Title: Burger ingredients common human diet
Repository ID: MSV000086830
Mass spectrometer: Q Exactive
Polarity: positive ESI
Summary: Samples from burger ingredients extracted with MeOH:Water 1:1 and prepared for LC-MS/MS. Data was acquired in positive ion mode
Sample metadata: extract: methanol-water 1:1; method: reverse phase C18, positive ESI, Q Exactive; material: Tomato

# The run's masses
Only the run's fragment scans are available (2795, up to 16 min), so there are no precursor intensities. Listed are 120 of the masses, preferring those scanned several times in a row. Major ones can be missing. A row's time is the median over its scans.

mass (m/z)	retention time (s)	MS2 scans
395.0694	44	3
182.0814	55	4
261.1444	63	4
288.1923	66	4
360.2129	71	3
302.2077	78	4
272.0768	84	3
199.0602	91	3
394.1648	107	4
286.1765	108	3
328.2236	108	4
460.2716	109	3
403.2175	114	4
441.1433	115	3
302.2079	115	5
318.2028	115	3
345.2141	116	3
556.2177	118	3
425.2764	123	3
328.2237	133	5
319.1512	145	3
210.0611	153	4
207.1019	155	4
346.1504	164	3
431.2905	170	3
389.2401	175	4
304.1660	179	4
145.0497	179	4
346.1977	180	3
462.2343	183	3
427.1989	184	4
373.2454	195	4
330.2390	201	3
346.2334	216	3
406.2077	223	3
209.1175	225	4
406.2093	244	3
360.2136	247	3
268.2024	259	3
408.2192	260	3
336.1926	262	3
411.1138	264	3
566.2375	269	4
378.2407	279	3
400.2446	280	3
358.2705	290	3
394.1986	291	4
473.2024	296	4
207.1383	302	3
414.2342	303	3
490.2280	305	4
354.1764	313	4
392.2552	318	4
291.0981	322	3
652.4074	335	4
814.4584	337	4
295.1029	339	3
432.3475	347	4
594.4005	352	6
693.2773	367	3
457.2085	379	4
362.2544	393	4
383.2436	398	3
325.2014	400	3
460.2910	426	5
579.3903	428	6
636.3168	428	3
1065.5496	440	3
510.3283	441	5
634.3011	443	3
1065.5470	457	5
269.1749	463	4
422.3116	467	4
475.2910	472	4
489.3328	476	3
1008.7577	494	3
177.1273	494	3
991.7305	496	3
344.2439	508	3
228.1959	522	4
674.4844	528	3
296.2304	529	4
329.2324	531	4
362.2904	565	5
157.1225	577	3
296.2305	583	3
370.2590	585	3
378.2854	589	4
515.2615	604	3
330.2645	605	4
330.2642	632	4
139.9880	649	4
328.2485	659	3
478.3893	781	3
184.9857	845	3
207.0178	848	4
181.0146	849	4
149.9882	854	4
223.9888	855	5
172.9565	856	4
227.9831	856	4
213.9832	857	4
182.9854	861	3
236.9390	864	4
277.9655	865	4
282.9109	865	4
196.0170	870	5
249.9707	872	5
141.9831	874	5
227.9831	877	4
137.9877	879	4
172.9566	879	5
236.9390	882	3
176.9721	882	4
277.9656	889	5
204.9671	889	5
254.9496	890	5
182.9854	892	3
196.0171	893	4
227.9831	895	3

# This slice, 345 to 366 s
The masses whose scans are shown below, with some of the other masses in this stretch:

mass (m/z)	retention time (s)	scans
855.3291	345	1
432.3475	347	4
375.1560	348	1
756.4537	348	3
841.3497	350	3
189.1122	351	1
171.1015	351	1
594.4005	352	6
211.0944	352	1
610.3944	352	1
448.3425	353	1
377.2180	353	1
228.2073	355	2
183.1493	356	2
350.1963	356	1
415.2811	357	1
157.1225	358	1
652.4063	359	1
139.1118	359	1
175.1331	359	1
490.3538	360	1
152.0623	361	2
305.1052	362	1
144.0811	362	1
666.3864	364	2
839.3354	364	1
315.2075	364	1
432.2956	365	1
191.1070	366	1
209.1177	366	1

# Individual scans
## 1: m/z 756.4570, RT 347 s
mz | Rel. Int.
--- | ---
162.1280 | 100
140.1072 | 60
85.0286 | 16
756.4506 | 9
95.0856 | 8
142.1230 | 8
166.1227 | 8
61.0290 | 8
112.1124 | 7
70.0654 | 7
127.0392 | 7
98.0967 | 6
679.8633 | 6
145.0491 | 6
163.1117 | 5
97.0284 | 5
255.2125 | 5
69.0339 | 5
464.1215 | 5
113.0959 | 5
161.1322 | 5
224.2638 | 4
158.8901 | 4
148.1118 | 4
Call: By mass alone: 166.1227 C10H16NO+, 163.1117 C11H15O+, 162.1280 C11H16N+, 142.1230 C8H16NO+, 140.1072 C8H14NO+, 127.0392 C6H7O3+, 112.1124 C7H14N+, 98.0967 C6H12N+, 97.0284 C5H5O2+, 95.0856 C7H11+, 85.0286 C4H5O2+, 70.0654 C4H8N+, 61.0290 C2H5O2+. No confident formula. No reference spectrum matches.

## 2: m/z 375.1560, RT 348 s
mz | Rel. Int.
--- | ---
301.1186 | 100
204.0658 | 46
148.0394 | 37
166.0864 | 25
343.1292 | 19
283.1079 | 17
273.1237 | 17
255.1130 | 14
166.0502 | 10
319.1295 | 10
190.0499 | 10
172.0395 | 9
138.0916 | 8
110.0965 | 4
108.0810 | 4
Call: Ion C19H23N2O6+, likely [M+H]+ of C19H22N2O6; structure open.
Peak formulas, by exact mass: 108.0810 = C7H10N+; 110.0965 = C7H12N+; 138.0916 = C8H12NO+; 148.0394 = C8H6NO2+; 166.0502 = C8H8NO3+; 166.0864 = C9H12NO2+; 172.0395 = C10H6NO2+; 190.0499 = C10H8NO3+ (loss of C9H15NO3); 204.0658 = C11H10NO3+ (loss of C8H13NO3); 255.1130 = C15H15N2O2+ (loss of C4H8O4); 273.1237 = C15H17N2O3+ (loss of C4H6O3); 283.1079 = C16H15N2O3+ (loss of C3H8O3); 301.1186 = C16H17N2O4+ (loss of C3H6O2); 319.1295 = C16H19N2O5+ (loss of C3H4O); 343.1292 = C18H19N2O5+ (loss of CH4O)

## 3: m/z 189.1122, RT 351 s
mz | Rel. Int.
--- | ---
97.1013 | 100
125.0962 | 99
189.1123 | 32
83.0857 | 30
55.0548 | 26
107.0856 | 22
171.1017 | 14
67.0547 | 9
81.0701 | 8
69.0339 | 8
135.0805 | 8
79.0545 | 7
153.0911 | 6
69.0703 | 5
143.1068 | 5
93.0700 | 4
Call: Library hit: Azelaic acid; C9H16O4; [M+H]+; C(CCCC(=O)O)CCCC(=O)O. In shorthand, FA 9:1;O2.
Peak formulas, by exact mass: 55.0548 = C4H7+ (loss of C5H10O4); 67.0547 = C5H7+ (loss of C4H10O4); 69.0339 = C4H5O+ (loss of C5H12O3); 69.0703 = C5H9+ (loss of C4H8O4); 79.0545 = C6H7+; 81.0701 = C6H9+ (loss of C3H8O4); 83.0857 = C6H11+ (loss of C3H6O4); 93.0700 = C7H9+; 97.1013 = C7H13+ (loss of C2H4O4); 107.0856 = C8H11+; 125.0962 = C8H13O+ (loss of CH2O2 + H2O); 135.0805 = C9H11O+ (loss of 3 H2O); 143.1068 = C8H15O2+ (loss of CH2O2); 153.0911 = C9H13O2+ (loss of 2 H2O); 171.1017 = C9H15O3+ (loss of H2O); 189.1123 = C9H17O4+ precursor

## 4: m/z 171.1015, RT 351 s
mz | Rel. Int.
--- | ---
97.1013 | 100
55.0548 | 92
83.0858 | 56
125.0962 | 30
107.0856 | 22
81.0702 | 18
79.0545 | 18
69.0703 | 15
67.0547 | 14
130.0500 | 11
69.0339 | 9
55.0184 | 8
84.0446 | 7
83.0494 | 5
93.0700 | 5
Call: Elutes with scan 3, and together they fit one molecule, C9H16O4, as [M+H]+ there and [M+H-H2O]+ here. So this ion is probably C9H15O3+.
Peak formulas, by exact mass: 55.0184 = C3H3O+ (loss of C6H12O2); 55.0548 = C4H7+ (loss of C5H8O3); 67.0547 = C5H7+ (loss of C4H8O3); 69.0339 = C4H5O+ (loss of C5H10O2); 69.0703 = C5H9+ (loss of C4H6O3); 79.0545 = C6H7+ (loss of C3H8O3); 81.0702 = C6H9+ (loss of C3H6O3); 83.0494 = C5H7O+ (loss of C4H8O2); 83.0858 = C6H11+ (loss of C3H4O3); 93.0700 = C7H9+ (loss of C2H6O3); 97.1013 = C7H13+ (loss of C2H2O3); 107.0856 = C8H11+ (loss of CH2O2 + H2O); 125.0962 = C8H13O+ (loss of CH2O2)

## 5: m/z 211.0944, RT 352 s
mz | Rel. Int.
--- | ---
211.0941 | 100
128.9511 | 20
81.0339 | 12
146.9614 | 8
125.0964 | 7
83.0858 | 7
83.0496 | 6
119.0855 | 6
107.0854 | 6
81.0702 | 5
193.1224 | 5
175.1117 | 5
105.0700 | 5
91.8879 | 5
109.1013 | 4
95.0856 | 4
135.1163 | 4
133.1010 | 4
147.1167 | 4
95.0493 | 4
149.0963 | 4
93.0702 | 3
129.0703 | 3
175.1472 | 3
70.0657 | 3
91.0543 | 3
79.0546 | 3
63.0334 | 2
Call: Comes out with scan 3, and the two masses fit one molecule, C9H16O4, as [M+H]+ there and [M+Na]+ here. Going by this scan only: By mass alone: 133.1010 C10H13+, 125.0964 C8H13O+, 109.1013 C8H13+, 107.0854 C8H11+, 95.0856 C7H11+, 83.0858 C6H11+, 83.0496 C5H7O+, 81.0702 C6H9+, 70.0657 C4H8N+. No confident formula. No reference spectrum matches.

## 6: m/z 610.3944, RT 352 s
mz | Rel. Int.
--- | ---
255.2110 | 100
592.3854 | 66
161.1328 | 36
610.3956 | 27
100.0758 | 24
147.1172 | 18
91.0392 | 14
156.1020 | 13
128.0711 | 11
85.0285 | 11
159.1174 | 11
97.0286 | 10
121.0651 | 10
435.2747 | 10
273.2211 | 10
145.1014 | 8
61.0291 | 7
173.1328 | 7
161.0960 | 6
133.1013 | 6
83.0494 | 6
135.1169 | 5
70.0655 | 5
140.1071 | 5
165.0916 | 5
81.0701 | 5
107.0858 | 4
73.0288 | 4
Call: Composition C33H56NO9+; not identified further. Class: Steroids and steroid derivatives.
Peak formulas, by exact mass: 61.0291 = C2H5O2+; 70.0655 = C4H8N+; 73.0288 = C3H5O2+; 81.0701 = C6H9+; 83.0494 = C5H7O+; 85.0285 = C4H5O2+; 91.0392 = C3H7O3+; 97.0286 = C5H5O2+; 100.0758 = C5H10NO+; 107.0858 = C8H11+; 121.0651 = C8H9O+; 128.0711 = C6H10NO2+; 133.1013 = C10H13+; 135.1169 = C10H15+; 140.1071 = C8H14NO+; 145.1014 = C11H13+; 147.1172 = C11H15+; 156.1020 = C8H14NO2+; 159.1174 = C12H15+; 161.0960 = C11H13O+; 161.1328 = C12H17+; 165.0916 = C10H13O2+; 173.1328 = C13H17+; 255.2110 = C19H27+; 273.2211 = C19H29O+; 435.2747 = C25H39O6+ (loss of C8H17NO3); 592.3854 = C33H54NO8+ (loss of H2O); 610.3956 = C33H56NO9+ precursor

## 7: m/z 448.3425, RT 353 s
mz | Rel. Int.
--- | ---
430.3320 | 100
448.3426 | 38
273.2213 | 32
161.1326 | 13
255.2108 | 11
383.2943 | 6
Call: Composition C27H46NO4+; not identified further.
Peak formulas, by exact mass: 161.1326 = C12H17+; 255.2108 = C19H27+ (loss of C8H19NO4); 273.2213 = C19H29O+ (loss of C8H17NO3); 383.2943 = C26H39O2+; 430.3320 = C27H44NO3+ (loss of H2O); 448.3426 = C27H46NO4+ precursor

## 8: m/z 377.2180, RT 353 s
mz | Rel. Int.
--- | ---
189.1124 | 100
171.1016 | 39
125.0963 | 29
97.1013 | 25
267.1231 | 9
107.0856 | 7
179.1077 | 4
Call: Elutes with scan 3, and the two masses fit one molecule, C9H16O4, as [M+H]+ there and [2M+H]+ here. That would make the ion C18H33O8+.
Peak formulas, by exact mass: 97.1013 = C7H13+; 107.0856 = C8H11+; 125.0963 = C8H13O+; 171.1016 = C9H15O3+; 179.1077 = C11H15O2+; 189.1124 = C9H17O4+ (loss of C9H16O4)

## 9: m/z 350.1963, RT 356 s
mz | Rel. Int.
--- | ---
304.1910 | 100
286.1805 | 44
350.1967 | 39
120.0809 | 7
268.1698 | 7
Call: Ion C19H28NO5+, likely [M+H]+ of C19H27NO5; structure open.
Peak formulas, by exact mass: 120.0809 = C8H10N+; 268.1698 = C18H22NO+; 286.1805 = C18H24NO2+ (loss of CH2O2 + H2O); 304.1910 = C18H26NO3+ (loss of CH2O2); 350.1967 = C19H28NO5+ precursor

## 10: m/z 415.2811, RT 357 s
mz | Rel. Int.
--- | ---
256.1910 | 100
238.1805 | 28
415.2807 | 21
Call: Formula candidates: C21H39N2O6+ 0.75. If right, neutral C21H38N2O6, [M+H]+. Assuming C21H39N2O6+: assigned product ions: 256.1910 C14H26NO3+, 238.1805 C14H24NO2+. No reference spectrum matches.

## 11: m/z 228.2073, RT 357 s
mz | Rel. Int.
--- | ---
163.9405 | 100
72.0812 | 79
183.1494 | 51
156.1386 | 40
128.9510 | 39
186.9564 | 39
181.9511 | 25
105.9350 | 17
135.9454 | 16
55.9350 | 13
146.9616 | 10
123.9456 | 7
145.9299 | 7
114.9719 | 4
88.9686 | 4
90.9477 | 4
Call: Ion formula probably C12H26N3O+. This scan alone may not settle the call. Some main peaks are unassigned, so the spectrum may be mixed.

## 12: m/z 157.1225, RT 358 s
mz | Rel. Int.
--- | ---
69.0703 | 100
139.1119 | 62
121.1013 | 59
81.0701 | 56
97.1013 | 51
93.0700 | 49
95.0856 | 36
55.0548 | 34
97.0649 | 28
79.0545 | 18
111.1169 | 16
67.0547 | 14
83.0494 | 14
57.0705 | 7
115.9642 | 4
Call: Tentatively Delta-nonalactone, CCCCC1CCCC(=O)O1 or a related isomer (C9H16O2, [M+H]+). Class: Lactones.
Peak formulas, by exact mass: 55.0548 = C4H7+ (loss of C5H10O2); 57.0705 = C4H9+ (loss of C5H8O2); 67.0547 = C5H7+ (loss of C4H10O2); 69.0703 = C5H9+ (loss of C4H8O2); 79.0545 = C6H7+; 81.0701 = C6H9+ (loss of C3H8O2); 83.0494 = C5H7O+ (loss of C4H10O); 93.0700 = C7H9+; 95.0856 = C7H11+ (loss of C2H6O2); 97.0649 = C6H9O+ (loss of C3H8O); 97.1013 = C7H13+ (loss of C2H4O2); 111.1169 = C8H15+ (loss of CH2O2); 121.1013 = C9H13+ (loss of 2 H2O); 139.1119 = C9H15O+ (loss of H2O)
Ranked candidates for C9H16O2 [M+H]+: Delta-nonalactone, CCCCC1CCCC(=O)O1: 0.22; -Nonanolactone, CCCCCC1CCC(=O)O1: 0.14; 3-Methyl-4-octanolide, CCCCC1OC(=O)CC1C: 0.05; 4-Hydroxynonenal, CCCCCC(O)C=CC=O: 0.03; none of these: 0.56

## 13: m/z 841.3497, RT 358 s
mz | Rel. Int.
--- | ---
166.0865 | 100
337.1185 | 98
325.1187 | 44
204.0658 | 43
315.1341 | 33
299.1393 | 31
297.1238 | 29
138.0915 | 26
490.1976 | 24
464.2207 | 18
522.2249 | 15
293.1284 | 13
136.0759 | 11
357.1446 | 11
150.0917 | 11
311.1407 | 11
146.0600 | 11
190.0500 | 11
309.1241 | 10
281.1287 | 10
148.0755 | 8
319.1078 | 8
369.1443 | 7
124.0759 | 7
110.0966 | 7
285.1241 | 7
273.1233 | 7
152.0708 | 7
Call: Tentatively COC(=O)C1C(=O)c2c([nH]c(Cc3[nH]c(C=O)c(C)c3CCOC3OC(CO)C(O)C(O)C3O)c2C)C1c1[nH]c(CC2NC(=O)C(C(O)CO)=C2C)c(C)c1CCC(=O)O or a related isomer (C41H52N4O15, [M+H]+). This scan alone may not settle the call.
Peak formulas, by exact mass: 110.0966 = C7H12N+; 124.0759 = C7H10NO+; 136.0759 = C8H10NO+; 138.0915 = C8H12NO+; 146.0600 = C9H8NO+; 148.0755 = C9H10NO+; 150.0917 = C9H12NO+; 152.0708 = C8H10NO2+; 166.0865 = C9H12NO2+; 190.0500 = C10H8NO3+; 204.0658 = C11H10NO3+; 273.1233 = C15H17N2O3+; 281.1287 = C17H17N2O2+; 285.1241 = C16H17N2O3+; 293.1284 = C18H17N2O2+; 297.1238 = C17H17N2O3+; 299.1393 = C17H19N2O3+; 309.1241 = C18H17N2O3+; 311.1407 = C18H19N2O3+; 315.1341 = C17H19N2O4+; 319.1078 = C19H15N2O3+; 325.1187 = C18H17N2O4+; 337.1185 = C19H17N2O4+; 357.1446 = C19H21N2O5+; 369.1443 = C20H21N2O5+; 490.1976 = C27H28N3O6+; 522.2249 = C28H32N3O7+

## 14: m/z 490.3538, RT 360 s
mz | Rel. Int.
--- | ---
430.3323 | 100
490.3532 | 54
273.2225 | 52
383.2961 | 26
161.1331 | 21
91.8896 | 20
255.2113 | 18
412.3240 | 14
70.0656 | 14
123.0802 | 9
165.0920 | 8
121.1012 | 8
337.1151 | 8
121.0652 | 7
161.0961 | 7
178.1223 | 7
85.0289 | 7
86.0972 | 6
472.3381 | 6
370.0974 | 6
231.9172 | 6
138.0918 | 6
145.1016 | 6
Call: Ion C29H48NO5+, likely [M+H]+ of C29H47NO5; structure open.
Peak formulas, by exact mass: 70.0656 = C4H8N+; 85.0289 = C4H5O2+; 86.0972 = C5H12N+; 121.0652 = C8H9O+; 121.1012 = C9H13+; 123.0802 = C8H11O+; 138.0918 = C8H12NO+; 145.1016 = C11H13+; 161.0961 = C11H13O+; 161.1331 = C12H17+; 165.0920 = C10H13O2+; 178.1223 = C11H16NO+; 255.2113 = C19H27+; 273.2225 = C19H29O+; 383.2961 = C26H39O2+ (loss of C3H9NO3); 430.3323 = C27H44NO3+ (loss of C2H4O2); 490.3532 = C29H48NO5+ precursor
Ranked candidates for C29H47NO5 [M+H]+: CC(=O)OC1CC(CO)CNC12OC1CC3C4CCC5CC(O)CCC5(C)C4CCC3(C)C1C2C (in silico): 0.17; none of these: 0.83

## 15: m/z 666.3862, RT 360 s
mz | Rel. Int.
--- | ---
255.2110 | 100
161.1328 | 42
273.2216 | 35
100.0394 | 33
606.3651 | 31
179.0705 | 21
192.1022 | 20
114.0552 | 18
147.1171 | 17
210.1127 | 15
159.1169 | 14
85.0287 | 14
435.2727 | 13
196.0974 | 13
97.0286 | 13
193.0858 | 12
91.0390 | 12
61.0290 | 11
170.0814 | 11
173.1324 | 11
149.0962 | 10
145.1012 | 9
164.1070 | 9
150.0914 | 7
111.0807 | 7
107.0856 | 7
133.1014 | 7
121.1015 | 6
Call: Ion formula probably C35H56NO11+.
Peak formulas, by exact mass: 61.0290 = C2H5O2+; 85.0287 = C4H5O2+; 91.0390 = C3H7O3+; 97.0286 = C5H5O2+; 100.0394 = C4H6NO2+; 107.0856 = C8H11+; 111.0807 = C7H11O+; 114.0552 = C5H8NO2+; 121.1015 = C9H13+; 133.1014 = C10H13+; 145.1012 = C11H13+; 147.1171 = C11H15+; 149.0962 = C10H13O+; 150.0914 = C9H12NO+; 159.1169 = C12H15+; 161.1328 = C12H17+; 164.1070 = C10H14NO+; 170.0814 = C8H12NO3+; 173.1324 = C13H17+; 179.0705 = C10H11O3+; 192.1022 = C11H14NO2+; 193.0858 = C11H13O3+; 196.0974 = C10H14NO3+; 210.1127 = C11H16NO3+; 255.2110 = C19H27+; 273.2216 = C19H29O+; 606.3651 = C33H52NO9+ (loss of C2H4O2)

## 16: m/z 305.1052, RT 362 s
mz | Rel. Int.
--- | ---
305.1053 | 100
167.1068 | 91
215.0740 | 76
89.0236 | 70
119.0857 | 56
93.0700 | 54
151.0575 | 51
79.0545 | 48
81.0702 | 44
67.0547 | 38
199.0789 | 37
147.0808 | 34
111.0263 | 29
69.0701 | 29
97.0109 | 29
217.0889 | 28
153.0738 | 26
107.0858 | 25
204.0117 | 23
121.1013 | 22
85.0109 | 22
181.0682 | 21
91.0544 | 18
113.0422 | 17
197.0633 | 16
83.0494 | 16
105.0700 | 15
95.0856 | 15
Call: Formula candidates: C13H21O6S+ 0.79. If right, neutral C13H20O6S, [M+H]+. Assuming C13H21O6S+: assigned ions: 217.0889 C10H17O3S+, 215.0740 C10H15O3S+, 199.0789 C10H15O2S+, 197.0633 C10H13O2S+, 181.0682 C10H13OS+, 167.1068 C10H15O2+, 153.0738 C9H13S+, 151.0575 C9H11S+, 147.0808 C10H11O+, 121.1013 C9H13+, 119.0857 C9H11+, 113.0422 C6H9S+, 111.0263 C6H7S+, 107.0858 C8H11+, 105.0700 C8H9+, 97.0109 C5H5S+, 95.0856 C7H11+, 93.0700 C7H9+, 91.0544 C7H7+, 89.0236 C3H5O3+, 85.0109 C4H5S+, 83.0494 C5H7O+, 81.0702 C6H9+, 79.0545 C6H7+, 69.0701 C5H9+, 67.0547 C5H7+. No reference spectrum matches.

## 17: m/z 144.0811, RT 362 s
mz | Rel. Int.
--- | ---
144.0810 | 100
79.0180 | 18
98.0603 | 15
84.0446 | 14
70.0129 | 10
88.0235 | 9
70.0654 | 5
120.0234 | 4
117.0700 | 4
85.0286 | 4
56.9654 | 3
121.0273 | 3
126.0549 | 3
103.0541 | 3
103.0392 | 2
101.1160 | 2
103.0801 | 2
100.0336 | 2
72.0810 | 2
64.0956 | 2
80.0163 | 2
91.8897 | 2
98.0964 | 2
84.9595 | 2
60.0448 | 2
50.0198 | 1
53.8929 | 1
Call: Ion formula probably C10H10N+. This spectrum alone may not be enough to confirm it.

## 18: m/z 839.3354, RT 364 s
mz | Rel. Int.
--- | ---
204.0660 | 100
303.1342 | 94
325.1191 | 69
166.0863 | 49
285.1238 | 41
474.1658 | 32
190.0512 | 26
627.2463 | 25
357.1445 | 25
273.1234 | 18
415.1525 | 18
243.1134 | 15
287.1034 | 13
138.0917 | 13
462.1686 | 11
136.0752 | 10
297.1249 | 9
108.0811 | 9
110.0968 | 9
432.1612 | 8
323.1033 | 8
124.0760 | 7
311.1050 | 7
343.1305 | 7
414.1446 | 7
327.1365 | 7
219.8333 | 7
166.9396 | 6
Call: Ion C41H51N4O15+, likely [M+H]+ of C41H50N4O15; structure open.
Peak formulas, by exact mass: 108.0811 = C7H10N+; 110.0968 = C7H12N+; 124.0760 = C7H10NO+; 136.0752 = C8H10NO+; 138.0917 = C8H12NO+; 166.0863 = C9H12NO2+; 204.0660 = C11H10NO3+; 243.1134 = C14H15N2O2+; 273.1234 = C15H17N2O3+; 285.1238 = C16H17N2O3+; 287.1034 = C15H15N2O4+; 297.1249 = C17H17N2O3+; 303.1342 = C16H19N2O4+; 323.1033 = C18H15N2O4+; 325.1191 = C18H17N2O4+; 343.1305 = C18H19N2O5+; 357.1445 = C19H21N2O5+; 414.1446 = C24H20N3O4+; 415.1525 = C24H21N3O4+•; 474.1658 = C26H24N3O6+

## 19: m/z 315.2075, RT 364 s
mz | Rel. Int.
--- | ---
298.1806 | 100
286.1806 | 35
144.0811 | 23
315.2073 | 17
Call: Ion C19H27N2O2+, likely [M+H]+ of C19H26N2O2; structure open.
Peak formulas, by exact mass: 144.0811 = C10H10N+ (loss of C9H17NO2); 286.1806 = C18H24NO2+ (loss of CH3N); 298.1806 = C19H24NO2+ (loss of NH3); 315.2073 = C19H27N2O2+ precursor
Ranked candidates for C19H26N2O2 [M+H]+: O=C(O)CCCCCCCC1NCCc2c1[nH]c1ccccc21 (in silico): 0.17; none of these: 0.83

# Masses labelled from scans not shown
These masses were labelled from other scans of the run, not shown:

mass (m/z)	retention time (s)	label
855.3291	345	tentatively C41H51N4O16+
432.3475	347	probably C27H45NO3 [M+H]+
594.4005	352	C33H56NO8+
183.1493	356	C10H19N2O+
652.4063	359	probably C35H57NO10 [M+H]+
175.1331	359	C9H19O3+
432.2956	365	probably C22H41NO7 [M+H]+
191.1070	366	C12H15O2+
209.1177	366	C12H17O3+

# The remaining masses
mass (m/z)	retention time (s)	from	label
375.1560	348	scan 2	probably C19H22N2O6 [M+H]+
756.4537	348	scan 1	unknown
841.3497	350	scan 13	tentatively COC(=O)C1C(=O)c2c([nH]c(Cc3[nH]c(C=O)c(C)c3CCOC3OC(CO)C(O)C(O)C3O)c2C)C1c1[nH]c(CC2NC(=O)C(C(O)CO)=C2C)c(C)c1CCC(=O)O or an isomer, C41H52N4O15 [M+H]+
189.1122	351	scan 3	putatively Azelaic acid, C9H16O4 [M+H]+
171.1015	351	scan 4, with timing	probably [M+H-H2O]+ of the molecule that gives 189.1122 (putatively Azelaic acid)
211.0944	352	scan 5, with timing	probably [M+Na]+ of the molecule that gives 189.1122 (putatively Azelaic acid)
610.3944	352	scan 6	C33H56NO9+
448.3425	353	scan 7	C27H46NO4+
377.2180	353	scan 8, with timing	probably [2M+H]+ of the molecule that gives 189.1122 (putatively Azelaic acid)
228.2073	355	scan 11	tentatively C12H26N3O+ (the spectrum may be mixed)
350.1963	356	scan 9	probably C19H27NO5 [M+H]+
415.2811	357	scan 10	unknown
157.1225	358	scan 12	tentatively Delta-nonalactone or an isomer, C9H16O2 [M+H]+
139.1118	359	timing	probably [M+H-H2O]+ of the molecule that gives 157.1225 (tentatively Delta-nonalactone or an isomer)
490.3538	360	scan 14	probably C29H47NO5 [M+H]+
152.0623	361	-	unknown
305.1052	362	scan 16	unknown
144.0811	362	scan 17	tentatively C10H10N+
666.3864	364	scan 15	tentatively C35H56NO11+
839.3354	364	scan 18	probably C41H50N4O15 [M+H]+
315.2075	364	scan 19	probably C19H26N2O2 [M+H]+

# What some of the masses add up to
- At 351 s, 4 masses probably come from one molecule, putatively Azelaic acid (C9H16O4): 189.1122 [M+H]+, 211.0944 [M+Na]+, 171.1015 [M+H-H2O]+ and 377.2180 [2M+H]+.
- At 358 s, 2 masses probably come from one molecule, tentatively Delta-nonalactone or an isomer (C9H16O2): 157.1225 [M+H]+ and 139.1118 [M+H-H2O]+.